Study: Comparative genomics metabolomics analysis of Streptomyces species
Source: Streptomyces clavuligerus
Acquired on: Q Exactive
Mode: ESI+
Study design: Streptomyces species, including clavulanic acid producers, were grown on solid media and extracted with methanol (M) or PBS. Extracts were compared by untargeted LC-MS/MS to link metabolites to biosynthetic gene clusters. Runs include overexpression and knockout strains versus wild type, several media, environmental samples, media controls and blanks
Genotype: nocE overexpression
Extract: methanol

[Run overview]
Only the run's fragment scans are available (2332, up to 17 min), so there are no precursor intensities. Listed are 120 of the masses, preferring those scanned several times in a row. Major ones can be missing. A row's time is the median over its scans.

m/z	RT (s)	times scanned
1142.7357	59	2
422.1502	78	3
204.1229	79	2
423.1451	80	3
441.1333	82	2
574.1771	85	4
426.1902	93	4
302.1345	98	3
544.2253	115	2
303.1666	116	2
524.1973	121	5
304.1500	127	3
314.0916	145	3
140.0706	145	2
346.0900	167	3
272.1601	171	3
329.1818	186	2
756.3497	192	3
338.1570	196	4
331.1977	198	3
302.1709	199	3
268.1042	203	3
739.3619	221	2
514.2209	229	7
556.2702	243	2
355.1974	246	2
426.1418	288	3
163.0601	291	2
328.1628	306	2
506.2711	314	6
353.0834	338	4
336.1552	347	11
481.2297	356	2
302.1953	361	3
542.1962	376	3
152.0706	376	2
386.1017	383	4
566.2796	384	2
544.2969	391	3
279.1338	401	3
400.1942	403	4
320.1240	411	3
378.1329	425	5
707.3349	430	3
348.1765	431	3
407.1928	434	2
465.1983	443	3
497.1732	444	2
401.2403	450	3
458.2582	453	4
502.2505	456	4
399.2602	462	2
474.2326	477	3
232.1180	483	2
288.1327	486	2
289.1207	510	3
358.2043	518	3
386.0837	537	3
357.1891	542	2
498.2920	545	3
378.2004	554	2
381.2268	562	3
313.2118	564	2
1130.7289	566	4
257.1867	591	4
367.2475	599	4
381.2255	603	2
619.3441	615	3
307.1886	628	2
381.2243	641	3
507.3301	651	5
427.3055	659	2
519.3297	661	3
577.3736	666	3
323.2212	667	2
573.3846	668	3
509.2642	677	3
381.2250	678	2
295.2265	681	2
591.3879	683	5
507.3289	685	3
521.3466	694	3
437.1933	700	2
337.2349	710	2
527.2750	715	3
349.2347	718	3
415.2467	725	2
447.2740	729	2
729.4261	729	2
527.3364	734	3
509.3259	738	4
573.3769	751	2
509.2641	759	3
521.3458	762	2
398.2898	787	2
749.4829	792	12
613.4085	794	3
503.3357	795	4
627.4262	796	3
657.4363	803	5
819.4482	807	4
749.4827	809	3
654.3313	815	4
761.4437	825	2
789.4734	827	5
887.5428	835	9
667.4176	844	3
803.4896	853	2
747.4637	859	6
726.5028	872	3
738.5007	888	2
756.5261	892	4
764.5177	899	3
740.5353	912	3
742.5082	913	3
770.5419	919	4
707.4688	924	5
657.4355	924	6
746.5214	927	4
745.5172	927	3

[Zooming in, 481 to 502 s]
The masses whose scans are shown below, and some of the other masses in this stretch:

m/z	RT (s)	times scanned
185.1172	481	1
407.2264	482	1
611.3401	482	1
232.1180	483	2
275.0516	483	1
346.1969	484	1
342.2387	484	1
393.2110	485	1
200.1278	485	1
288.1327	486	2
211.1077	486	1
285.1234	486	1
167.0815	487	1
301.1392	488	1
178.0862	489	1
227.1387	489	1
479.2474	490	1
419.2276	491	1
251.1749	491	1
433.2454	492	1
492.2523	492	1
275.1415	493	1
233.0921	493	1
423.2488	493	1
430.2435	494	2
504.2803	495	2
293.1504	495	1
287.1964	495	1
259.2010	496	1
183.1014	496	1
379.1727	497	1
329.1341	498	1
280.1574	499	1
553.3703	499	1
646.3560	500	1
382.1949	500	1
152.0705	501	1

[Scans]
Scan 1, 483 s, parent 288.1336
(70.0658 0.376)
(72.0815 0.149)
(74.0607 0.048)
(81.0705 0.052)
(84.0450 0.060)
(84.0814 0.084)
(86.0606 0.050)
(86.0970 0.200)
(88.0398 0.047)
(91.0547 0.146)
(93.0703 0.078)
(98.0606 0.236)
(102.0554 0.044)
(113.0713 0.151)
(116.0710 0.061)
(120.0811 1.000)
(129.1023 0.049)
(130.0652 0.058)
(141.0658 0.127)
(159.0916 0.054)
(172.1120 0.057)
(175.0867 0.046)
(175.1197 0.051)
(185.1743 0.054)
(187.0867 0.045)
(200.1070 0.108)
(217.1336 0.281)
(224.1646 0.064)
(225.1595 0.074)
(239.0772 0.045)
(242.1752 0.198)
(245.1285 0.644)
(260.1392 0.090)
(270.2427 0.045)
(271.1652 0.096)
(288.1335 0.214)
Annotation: Ion formula probably C15H18N3O3+. Confidence 0.79.
Fragment ions:
70.0658 C4H8N+
72.0815 C4H10N+
74.0607 C3H8NO+
81.0705 C6H9+
84.0450 C4H6NO+
84.0814 C5H10N+
86.0606 C4H8NO+
86.0970 C5H12N+
88.0398 C3H6NO2+
91.0547 C7H7+
93.0703 C7H9+
98.0606 C5H8NO+
102.0554 C4H8NO2+
113.0713 C5H9N2O+
116.0710 C5H10NO2+
120.0811 C8H10N+
129.1023 C6H13N2O+
130.0652 C9H8N+
141.0658 C6H9N2O2+
159.0916 C10H11N2+
172.1120 C12H14N+
175.0867 C10H11N2O+
187.0867 C11H11N2O+
200.1070 C13H14NO+ (C2H4N2O2 lost)
217.1336 C13H17N2O+ (C2HNO2 lost)
245.1285 C14H17N2O2+ (HNCO lost)
260.1392 C14H18N3O2+ (CO lost)
288.1335 precursor

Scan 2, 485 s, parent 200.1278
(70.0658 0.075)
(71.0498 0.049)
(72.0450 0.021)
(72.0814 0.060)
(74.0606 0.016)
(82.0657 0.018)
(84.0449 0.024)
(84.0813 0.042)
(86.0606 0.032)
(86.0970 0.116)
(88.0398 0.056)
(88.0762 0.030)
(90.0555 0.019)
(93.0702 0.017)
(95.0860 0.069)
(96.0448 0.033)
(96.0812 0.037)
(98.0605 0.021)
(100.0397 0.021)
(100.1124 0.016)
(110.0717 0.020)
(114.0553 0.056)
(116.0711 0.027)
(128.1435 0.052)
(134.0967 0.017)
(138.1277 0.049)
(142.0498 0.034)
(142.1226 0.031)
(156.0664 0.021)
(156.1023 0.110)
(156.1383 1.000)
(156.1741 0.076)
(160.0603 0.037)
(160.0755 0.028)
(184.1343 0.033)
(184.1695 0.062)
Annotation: Composition C10H18NO3+; not identified further. Confidence 0.94.
Fragment ions:
70.0658 C4H8N+
71.0498 C4H7O+
72.0814 C4H10N+
84.0813 C5H10N+
86.0970 C5H12N+
88.0398 C3H6NO2+
95.0860 C7H11+
114.0553 C5H8NO2+ (C5H10O lost)
128.1435 C8H18N+ (C2O3 lost)
138.1277 C9H16N+ (CH2O3 lost)
156.1023 C8H14NO2+ (C2H4O lost)
156.1383 C9H18NO+ (CO2 lost)

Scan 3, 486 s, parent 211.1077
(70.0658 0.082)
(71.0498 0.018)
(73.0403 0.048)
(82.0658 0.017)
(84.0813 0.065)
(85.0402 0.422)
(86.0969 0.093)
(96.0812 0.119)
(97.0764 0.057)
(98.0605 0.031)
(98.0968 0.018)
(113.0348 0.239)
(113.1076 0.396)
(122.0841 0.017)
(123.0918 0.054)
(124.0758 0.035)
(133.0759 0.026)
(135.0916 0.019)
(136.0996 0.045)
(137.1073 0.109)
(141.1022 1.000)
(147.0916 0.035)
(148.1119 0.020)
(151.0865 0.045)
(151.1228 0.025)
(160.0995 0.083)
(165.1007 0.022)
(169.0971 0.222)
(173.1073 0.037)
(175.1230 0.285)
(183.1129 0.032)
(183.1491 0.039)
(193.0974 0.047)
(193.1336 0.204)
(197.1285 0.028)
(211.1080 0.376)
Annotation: Composition C10H15N2O3+; not identified further. Confidence 0.99.
Fragment ions:
70.0658 C4H8N+
73.0403 C2H5N2O+
84.0813 C5H10N+
85.0402 C3H5N2O+
86.0969 C5H12N+
96.0812 C6H10N+
97.0764 C5H9N2+
113.0348 C4H5N2O2+ (C6H10O lost)
113.1076 C6H13N2+ (C4H2O3 lost)
123.0918 C7H11N2+ (C3H4O3 lost)
137.1073 C8H13N2+ (C2H2O3 lost)
141.1022 C7H13N2O+ (C3H2O2 lost)
151.0865 C8H11N2O+ (C2H4O2 lost)
169.0971 C8H13N2O2+ (C2H2O lost)
193.0974 C10H13N2O2+ (H2O lost)
211.1080 precursor

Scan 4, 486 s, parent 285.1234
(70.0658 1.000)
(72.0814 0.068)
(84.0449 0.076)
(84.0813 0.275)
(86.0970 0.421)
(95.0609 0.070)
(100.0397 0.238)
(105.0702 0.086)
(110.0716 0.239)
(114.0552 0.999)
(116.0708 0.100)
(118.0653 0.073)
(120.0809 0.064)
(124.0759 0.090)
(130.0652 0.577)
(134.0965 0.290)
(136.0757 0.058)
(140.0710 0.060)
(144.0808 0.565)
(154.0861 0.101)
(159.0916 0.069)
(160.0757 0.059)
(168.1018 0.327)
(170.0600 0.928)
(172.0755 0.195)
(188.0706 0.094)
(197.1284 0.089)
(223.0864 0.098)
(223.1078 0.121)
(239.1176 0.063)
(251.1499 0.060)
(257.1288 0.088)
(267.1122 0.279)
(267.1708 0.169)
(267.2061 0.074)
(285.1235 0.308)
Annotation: Composition C16H17N2O3+; not identified further. Confidence 0.97.
Fragment ions:
70.0658 C4H8N+
72.0814 C4H10N+
84.0449 C4H6NO+
84.0813 C5H10N+
95.0609 C5H7N2+
100.0397 C4H6NO2+
105.0702 C8H9+
114.0552 C5H8NO2+
116.0708 C5H10NO2+
118.0653 C8H8N+
120.0809 C8H10N+
124.0759 C7H10NO+
130.0652 C9H8N+
134.0965 C9H12N+
136.0757 C8H10NO+
140.0710 C7H10NO2+
144.0808 C10H10N+
154.0861 C8H12NO2+
159.0916 C10H11N2+
160.0757 C10H10NO+
170.0600 C11H8NO+
172.0755 C11H10NO+
188.0706 C11H10NO2+ (C5H7NO lost)
223.0864 C14H11N2O+ (C2H6O2 lost)
239.1176 C15H15N2O+ (CH2O2 lost)
257.1288 C15H17N2O2+ (CO lost)
267.1122 C16H15N2O2+ (H2O lost)
285.1235 precursor

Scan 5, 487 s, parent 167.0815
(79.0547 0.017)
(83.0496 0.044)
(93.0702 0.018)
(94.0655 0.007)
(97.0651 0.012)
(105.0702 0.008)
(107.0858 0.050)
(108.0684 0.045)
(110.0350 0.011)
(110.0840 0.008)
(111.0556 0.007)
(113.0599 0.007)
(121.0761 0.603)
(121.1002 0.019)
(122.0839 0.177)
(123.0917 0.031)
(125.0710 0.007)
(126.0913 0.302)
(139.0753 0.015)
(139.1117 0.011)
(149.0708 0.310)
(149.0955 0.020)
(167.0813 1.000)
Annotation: C8H11N2O2+; most likely C8H10N2O2 as [M+H]+. No structure assigned. Confidence 0.95.
Fragment ions:
83.0496 C5H7O+ (C3H4N2O lost)
121.0761 C7H9N2+ (CH2O2 lost)
122.0839 C7H10N2+•
123.0917 C7H11N2+ (CO2 lost)
149.0708 C8H9N2O+ (H2O lost)
167.0813 precursor

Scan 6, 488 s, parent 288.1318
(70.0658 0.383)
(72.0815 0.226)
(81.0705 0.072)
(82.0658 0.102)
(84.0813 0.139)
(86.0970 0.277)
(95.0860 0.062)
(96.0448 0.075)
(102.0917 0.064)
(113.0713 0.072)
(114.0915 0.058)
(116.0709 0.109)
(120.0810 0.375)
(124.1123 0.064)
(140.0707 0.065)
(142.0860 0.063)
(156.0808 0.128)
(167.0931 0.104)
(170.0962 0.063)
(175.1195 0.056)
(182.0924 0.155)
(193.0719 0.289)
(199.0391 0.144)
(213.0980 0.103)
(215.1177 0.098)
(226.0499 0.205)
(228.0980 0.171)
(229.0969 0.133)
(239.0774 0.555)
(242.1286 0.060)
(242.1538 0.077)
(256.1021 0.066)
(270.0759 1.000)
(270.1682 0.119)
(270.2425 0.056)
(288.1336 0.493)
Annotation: Small ions: 167.0931 C7H11N4O+, 142.0860 C7H12NO2+, 140.0707 C7H10NO2+, 124.1123 C8H14N+, 120.0810 C8H10N+, 116.0709 C5H10NO2+, 114.0915 C6H12NO+, 113.0713 C5H9N2O+, 102.0917 C5H12NO+, 96.0448 C5H6NO+, 95.0860 C7H11+, 86.0970 C5H12N+, 84.0813 C5H10N+.

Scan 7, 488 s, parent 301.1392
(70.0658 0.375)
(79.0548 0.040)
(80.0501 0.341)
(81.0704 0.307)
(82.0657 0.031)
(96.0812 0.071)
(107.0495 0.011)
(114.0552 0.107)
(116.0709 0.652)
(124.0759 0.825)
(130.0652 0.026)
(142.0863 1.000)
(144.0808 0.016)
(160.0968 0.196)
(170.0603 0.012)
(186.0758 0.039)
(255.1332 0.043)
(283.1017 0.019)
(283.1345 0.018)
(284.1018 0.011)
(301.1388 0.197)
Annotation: C13H21N2O6+; most likely C13H20N2O6 as [M+H]+. No structure assigned. Confidence 0.91.
Fragment ions:
70.0658 C4H8N+
79.0548 C6H7+
80.0501 C5H6N+
81.0704 C6H9+
96.0812 C6H10N+
114.0552 C5H8NO2+
116.0709 C5H10NO2+
124.0759 C7H10NO+
142.0863 C7H12NO2+
160.0968 C7H14NO3+
301.1388 precursor

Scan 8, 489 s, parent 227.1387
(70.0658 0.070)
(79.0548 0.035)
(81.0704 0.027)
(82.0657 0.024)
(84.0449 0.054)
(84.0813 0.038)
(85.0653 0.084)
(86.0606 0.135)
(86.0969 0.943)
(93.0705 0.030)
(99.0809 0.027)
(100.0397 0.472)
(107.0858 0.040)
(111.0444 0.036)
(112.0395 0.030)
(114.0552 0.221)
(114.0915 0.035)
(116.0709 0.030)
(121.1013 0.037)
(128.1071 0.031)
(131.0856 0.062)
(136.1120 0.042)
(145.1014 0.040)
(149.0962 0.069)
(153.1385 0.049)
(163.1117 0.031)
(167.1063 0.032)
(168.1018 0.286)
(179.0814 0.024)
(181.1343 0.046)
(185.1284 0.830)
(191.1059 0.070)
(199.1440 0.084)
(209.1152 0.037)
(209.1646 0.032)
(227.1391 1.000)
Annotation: C11H19N2O3+; most likely C11H18N2O3 as [M+H]+. No structure assigned. Confidence 0.73.
Fragment ions:
70.0658 C4H8N+
84.0449 C4H6NO+
85.0653 C5H9O+
86.0606 C4H8NO+
86.0969 C5H12N+
100.0397 C4H6NO2+
107.0858 C8H11+
114.0552 C5H8NO2+
131.0856 C10H11+
136.1120 C9H14N+ (C2H5NO3 lost)
149.0962 C10H13O+ (CH6N2O2 lost)
153.1385 C9H17N2+ (C2H2O3 lost)
168.1018 C9H14NO2+ (C2H5NO lost)
181.1343 C10H17N2O+ (CH2O2 lost)
185.1284 C9H17N2O2+ (C2H2O lost)
199.1440 C10H19N2O2+ (CO lost)
227.1391 precursor

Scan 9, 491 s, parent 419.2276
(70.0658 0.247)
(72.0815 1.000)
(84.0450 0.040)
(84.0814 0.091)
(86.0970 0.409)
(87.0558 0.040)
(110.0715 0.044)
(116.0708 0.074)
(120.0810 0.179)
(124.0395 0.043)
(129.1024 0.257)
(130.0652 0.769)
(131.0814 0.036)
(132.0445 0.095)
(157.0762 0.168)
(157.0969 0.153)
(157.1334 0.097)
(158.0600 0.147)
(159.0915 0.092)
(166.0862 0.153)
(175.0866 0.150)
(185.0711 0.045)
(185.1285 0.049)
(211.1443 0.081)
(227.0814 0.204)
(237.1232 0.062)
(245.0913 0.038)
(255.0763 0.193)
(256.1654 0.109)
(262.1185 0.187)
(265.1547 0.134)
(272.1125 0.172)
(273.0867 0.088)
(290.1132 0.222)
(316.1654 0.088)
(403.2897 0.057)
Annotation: Small ions: 159.0915 C10H11N2+, 157.1334 C8H17N2O+, 157.0969 C7H13N2O2+, 157.0762 C10H9N2+, 130.0652 C9H8N+, 129.1024 C6H13N2O+, 120.0810 C8H10N+, 116.0708 C5H10NO2+, 86.0970 C5H12N+, 84.0814 C5H10N+.

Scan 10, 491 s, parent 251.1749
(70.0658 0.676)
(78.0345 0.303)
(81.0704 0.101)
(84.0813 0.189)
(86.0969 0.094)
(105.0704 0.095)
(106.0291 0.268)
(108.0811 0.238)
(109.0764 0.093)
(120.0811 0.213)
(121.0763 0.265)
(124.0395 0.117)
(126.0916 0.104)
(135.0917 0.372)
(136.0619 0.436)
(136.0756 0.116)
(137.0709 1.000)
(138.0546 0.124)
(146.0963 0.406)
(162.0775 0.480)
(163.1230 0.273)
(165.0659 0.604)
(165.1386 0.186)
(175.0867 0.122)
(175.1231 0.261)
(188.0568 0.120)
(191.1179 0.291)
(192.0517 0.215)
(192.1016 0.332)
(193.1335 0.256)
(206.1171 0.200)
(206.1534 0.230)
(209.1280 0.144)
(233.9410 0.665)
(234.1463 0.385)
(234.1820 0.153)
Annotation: Ion formula probably C14H23N2O2+. This scan alone may not settle the call. Confidence 0.76.
Fragment ions:
70.0658 C4H8N+
78.0345 C5H4N+
81.0704 C6H9+
84.0813 C5H10N+
86.0969 C5H12N+
105.0704 C8H9+
106.0291 C6H4NO+
108.0811 C7H10N+
109.0764 C6H9N2+
120.0811 C8H10N+
121.0763 C7H9N2+
124.0395 C6H6NO2+
126.0916 C7H12NO+
135.0917 C8H11N2+
136.0756 C8H10NO+
137.0709 C7H9N2O+
138.0546 C7H8NO2+
146.0963 C10H12N+
163.1230 C10H15N2+ (C4H8O2 lost)
165.0659 C8H9N2O2+ (C6H14 lost)
165.1386 C10H17N2+ (C4H6O2 lost)
175.1231 C11H15N2+ (C3H8O2 lost)
191.1179 C11H15N2O+ (C3H8O lost)
192.1016 C11H14NO2+ (C3H9N lost)
193.1335 C11H17N2O+ (C3H6O lost)
206.1171 C12H16NO2+ (C2H7N lost)
206.1534 C13H20NO+ (CH3NO lost)
209.1280 C11H17N2O2+ (C3H6 lost)

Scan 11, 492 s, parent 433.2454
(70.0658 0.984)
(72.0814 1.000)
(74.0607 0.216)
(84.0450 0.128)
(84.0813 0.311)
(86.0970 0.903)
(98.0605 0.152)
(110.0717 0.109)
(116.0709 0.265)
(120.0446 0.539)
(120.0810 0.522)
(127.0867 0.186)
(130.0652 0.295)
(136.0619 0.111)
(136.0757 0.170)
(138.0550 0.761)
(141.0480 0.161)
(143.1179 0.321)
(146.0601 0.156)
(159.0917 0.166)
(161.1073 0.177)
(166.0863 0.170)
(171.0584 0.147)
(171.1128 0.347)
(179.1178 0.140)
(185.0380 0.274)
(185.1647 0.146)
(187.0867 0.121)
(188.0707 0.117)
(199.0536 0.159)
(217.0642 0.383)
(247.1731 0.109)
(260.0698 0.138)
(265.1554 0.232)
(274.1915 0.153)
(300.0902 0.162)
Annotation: Small ions: 171.1128 C8H15N2O2+, 161.1073 C10H13N2+, 159.0917 C10H11N2+, 143.1179 C7H15N2O+, 138.0550 C7H8NO2+, 136.0757 C8H10NO+, 136.0619 C5H6N5+, 130.0652 C9H8N+, 127.0867 C6H11N2O+, 120.0810 C8H10N+, 116.0709 C5H10NO2+, 110.0717 C5H8N3+, 98.0605 C5H8NO+, 86.0970 C5H12N+, 84.0813 C5H10N+.

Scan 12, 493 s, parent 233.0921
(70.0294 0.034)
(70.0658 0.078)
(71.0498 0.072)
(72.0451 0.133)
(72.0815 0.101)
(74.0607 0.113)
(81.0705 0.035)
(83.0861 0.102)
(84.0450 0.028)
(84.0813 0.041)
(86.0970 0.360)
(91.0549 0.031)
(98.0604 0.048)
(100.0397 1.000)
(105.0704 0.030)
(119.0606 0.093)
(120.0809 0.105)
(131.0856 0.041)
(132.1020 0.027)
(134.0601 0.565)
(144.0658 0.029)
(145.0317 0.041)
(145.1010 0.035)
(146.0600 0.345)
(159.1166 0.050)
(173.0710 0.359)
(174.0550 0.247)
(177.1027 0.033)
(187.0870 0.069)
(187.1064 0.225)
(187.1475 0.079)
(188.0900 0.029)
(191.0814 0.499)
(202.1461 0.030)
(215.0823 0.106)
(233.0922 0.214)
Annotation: C12H13N2O3+; most likely C12H12N2O3 as [M+H]+. No structure assigned. Confidence 0.92.
Possible structures for C12H12N2O3 [M+H]+ (probability):
6-hydroxy-N-acetyl-beta-oxotryptamine, CC(=O)NCC(=O)c1c[nH]c2cc(O)ccc12: 41%
CC(=O)NCC(=O)c1c[nH]c2ccc(O)cc12 (in silico): 4%
not listed: 55%
Fragment ions:
70.0658 C4H8N+
71.0498 C4H7O+
72.0451 C3H6NO+
74.0607 C3H8NO+
98.0604 C5H8NO+
100.0397 C4H6NO2+
119.0606 C7H7N2+
120.0809 C8H10N+
131.0856 C10H11+
134.0601 C8H8NO+ (C4H5NO2 lost)
146.0600 C9H8NO+ (C3H5NO2 lost)
173.0710 C10H9N2O+ (C2H4O2 lost)
174.0550 C10H8NO2+ (C2H5NO lost)
187.0870 C11H11N2O+ (CH2O2 lost)
191.0814 C10H11N2O2+ (C2H2O lost)
215.0823 C12H11N2O2+ (H2O lost)
233.0922 precursor

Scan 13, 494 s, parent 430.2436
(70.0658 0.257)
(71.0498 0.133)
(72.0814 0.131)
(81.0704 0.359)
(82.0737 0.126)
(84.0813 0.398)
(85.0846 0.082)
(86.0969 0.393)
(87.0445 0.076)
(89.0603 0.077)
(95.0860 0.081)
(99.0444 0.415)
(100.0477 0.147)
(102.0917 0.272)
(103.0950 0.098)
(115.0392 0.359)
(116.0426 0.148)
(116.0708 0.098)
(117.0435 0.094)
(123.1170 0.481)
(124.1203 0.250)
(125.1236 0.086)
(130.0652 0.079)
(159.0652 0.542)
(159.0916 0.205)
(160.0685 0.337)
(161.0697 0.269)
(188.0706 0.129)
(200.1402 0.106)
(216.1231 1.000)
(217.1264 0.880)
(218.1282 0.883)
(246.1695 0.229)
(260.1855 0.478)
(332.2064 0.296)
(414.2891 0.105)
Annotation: Ion formula probably C21H36NO8+. Confidence 0.81.
Fragment ions:
70.0658 C4H8N+
71.0498 C4H7O+
72.0814 C4H10N+
81.0704 C6H9+
84.0813 C5H10N+
86.0969 C5H12N+
87.0445 C4H7O2+
89.0603 C4H9O2+
95.0860 C7H11+
99.0444 C5H7O2+
102.0917 C5H12NO+
115.0392 C5H7O3+
116.0708 C5H10NO2+
123.1170 C9H15+
130.0652 C9H8N+
159.0652 C7H11O4+
188.0706 C11H10NO2+
216.1231 C10H18NO4+
246.1695 C12H24NO4+
260.1855 C13H26NO4+
332.2064 C16H30NO6+ (C5H6O2 lost)

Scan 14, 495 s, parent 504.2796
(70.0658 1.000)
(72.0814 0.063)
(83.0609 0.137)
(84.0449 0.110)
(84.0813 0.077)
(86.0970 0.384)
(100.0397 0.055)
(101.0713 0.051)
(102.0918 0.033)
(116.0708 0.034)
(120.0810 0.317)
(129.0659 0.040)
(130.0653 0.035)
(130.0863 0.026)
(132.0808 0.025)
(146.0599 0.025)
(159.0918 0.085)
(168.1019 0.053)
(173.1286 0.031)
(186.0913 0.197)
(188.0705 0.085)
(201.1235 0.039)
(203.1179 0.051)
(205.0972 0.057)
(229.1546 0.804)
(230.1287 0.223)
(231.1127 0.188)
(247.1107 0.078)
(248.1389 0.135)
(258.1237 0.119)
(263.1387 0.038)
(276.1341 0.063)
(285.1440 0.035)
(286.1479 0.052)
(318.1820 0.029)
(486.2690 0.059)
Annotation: C25H38N5O6+; most likely C25H37N5O6 as [M+H]+. No structure assigned. Confidence 0.99.
Fragment ions:
70.0658 C4H8N+
72.0814 C4H10N+
83.0609 C4H7N2+
84.0449 C4H6NO+
84.0813 C5H10N+
86.0970 C5H12N+
100.0397 C4H6NO2+
101.0713 C4H9N2O+
120.0810 C8H10N+
159.0918 C10H11N2+
168.1019 C9H14NO2+
186.0913 C12H12NO+
188.0705 C11H10NO2+
203.1179 C12H15N2O+
205.0972 C11H13N2O2+
229.1546 C11H21N2O3+
230.1287 C13H16N3O+
231.1127 C13H15N2O2+
248.1389 C13H18N3O2+
258.1237 C14H16N3O2+
276.1341 C14H18N3O3+

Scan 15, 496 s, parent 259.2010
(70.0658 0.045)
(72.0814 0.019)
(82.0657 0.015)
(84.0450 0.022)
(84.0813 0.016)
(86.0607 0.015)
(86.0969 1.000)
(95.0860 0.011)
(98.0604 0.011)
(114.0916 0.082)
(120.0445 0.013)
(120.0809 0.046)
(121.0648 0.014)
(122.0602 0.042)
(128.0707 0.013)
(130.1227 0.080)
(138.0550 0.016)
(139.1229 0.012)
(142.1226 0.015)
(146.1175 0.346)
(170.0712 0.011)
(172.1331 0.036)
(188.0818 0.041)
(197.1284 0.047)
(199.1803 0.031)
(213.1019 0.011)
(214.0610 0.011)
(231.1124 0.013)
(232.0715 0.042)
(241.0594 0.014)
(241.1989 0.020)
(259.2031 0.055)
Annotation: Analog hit: H-Leu-Ile-OH | CCC(C)C(NC(=O)C(N)CC(C)C)C(=O)O | [M+H]+ | delta +14.0157 | +CH2. (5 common, 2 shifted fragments) Ion C13H27N2O3+, neutral C13H26N2O3. Treat the relationship as a lead only.
Fragment ions:
70.0658 C4H8N+
72.0814 C4H10N+
84.0813 C5H10N+
86.0969 C5H12N+
120.0809 C8H10N+
146.1175 C7H16NO2+
199.1803 C11H23N2O+ (C2H4O2 lost)
259.2031 precursor

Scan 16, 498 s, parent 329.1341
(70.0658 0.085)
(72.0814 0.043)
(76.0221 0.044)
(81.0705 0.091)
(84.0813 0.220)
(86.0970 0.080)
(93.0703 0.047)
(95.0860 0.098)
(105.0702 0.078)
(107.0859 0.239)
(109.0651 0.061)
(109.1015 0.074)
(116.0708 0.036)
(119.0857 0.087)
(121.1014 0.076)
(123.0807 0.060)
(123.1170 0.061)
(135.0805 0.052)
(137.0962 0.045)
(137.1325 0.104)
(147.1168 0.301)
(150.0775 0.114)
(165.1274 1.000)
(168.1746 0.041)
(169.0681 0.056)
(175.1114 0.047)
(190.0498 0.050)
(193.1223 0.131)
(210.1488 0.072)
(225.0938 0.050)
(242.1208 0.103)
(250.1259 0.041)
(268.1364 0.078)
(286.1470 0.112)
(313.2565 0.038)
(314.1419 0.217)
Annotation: Ranked ion formulas (unconfirmed): C14H21N2O7+ 0.42. Small ions: 165.1274 C11H17O+, 150.0775 C6H8N5+, 147.1168 C11H15+, 137.1325 C10H17+, 135.0805 C9H11O+, 123.1170 C9H15+, 123.0807 C8H11O+, 121.1014 C9H13+, 119.0857 C9H11+, 109.1015 C8H13+, 109.0651 C7H9O+, 107.0859 C8H11+, 105.0702 C8H9+, 95.0860 C7H11+, 86.0970 C5H12N+, 84.0813 C5H10N+, 81.0705 C6H9+.

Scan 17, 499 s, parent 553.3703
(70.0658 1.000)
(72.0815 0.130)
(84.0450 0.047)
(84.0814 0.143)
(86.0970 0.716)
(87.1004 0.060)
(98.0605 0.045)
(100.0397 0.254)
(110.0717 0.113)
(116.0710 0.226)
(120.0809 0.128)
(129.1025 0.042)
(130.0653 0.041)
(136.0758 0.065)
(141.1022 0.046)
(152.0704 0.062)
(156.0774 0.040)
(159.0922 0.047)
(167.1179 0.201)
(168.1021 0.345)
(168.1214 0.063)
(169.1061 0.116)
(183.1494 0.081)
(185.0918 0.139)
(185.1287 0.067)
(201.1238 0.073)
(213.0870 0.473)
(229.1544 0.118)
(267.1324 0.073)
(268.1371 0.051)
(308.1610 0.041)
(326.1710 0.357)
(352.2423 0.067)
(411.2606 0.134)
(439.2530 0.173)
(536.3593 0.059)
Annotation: Ion formula probably C27H49N6O6+. Confidence 0.57.
Fragment ions:
70.0658 C4H8N+
72.0815 C4H10N+
84.0450 C4H6NO+
84.0814 C5H10N+
86.0970 C5H12N+
98.0605 C5H8NO+
100.0397 C4H6NO2+
110.0717 C5H8N3+
116.0710 C5H10NO2+
120.0809 C8H10N+
129.1025 C6H13N2O+
130.0653 C9H8N+
136.0758 C8H10NO+
141.1022 C7H13N2O+
152.0704 C8H10NO2+
156.0774 C6H10N3O2+
159.0922 C10H11N2+
167.1179 C9H15N2O+
168.1021 C9H14NO2+
183.1494 C10H19N2O+
185.0918 C8H13N2O3+
185.1287 C9H17N2O2+
201.1238 C9H17N2O3+
213.0870 C9H13N2O4+
229.1544 C11H21N2O3+
308.1610 C15H22N3O4+
326.1710 C15H24N3O5+
411.2606 C20H35N4O5+

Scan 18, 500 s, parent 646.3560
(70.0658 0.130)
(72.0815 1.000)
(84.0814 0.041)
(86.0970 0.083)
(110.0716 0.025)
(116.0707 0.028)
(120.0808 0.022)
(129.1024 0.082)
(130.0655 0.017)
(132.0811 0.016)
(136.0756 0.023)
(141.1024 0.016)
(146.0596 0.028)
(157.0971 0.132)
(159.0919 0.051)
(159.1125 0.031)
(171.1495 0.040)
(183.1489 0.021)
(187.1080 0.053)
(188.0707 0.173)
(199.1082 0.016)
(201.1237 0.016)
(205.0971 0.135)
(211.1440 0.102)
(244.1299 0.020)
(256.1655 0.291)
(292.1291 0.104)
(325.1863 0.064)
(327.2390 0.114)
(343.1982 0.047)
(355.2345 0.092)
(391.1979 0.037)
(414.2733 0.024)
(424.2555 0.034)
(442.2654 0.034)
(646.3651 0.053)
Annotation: Small ions: 159.0919 C10H11N2+, 157.0971 C7H13N2O2+, 129.1024 C6H13N2O+, 86.0970 C5H12N+.

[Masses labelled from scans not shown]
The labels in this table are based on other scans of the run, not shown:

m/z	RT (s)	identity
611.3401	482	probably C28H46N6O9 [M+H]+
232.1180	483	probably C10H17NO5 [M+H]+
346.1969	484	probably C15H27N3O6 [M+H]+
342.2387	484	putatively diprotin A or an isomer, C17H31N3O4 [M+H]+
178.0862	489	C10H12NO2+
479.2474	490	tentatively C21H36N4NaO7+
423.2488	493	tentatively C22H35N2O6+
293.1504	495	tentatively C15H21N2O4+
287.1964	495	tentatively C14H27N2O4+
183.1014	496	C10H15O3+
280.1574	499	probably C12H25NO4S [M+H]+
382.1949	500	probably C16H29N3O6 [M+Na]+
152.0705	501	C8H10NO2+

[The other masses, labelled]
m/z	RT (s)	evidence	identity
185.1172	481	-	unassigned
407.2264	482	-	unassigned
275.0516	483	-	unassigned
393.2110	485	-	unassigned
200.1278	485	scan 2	C10H18NO3+
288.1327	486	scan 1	tentatively C15H18N3O3+
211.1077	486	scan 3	C10H15N2O3+
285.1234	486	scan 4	C16H17N2O3+
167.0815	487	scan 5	probably C8H10N2O2 [M+H]+
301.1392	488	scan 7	probably C13H20N2O6 [M+H]+
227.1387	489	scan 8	probably C11H18N2O3 [M+H]+
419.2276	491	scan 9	unassigned
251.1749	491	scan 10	tentatively C14H23N2O2+
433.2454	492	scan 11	unassigned
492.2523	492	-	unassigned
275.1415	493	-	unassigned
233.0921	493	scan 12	probably C12H12N2O3 [M+H]+
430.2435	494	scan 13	tentatively C21H36NO8+
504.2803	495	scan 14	probably C25H37N5O6 [M+H]+
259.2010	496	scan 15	probably C13H26N2O3 [M+H]+
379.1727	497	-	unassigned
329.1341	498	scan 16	unassigned
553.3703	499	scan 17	tentatively C27H49N6O6+
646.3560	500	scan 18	unassigned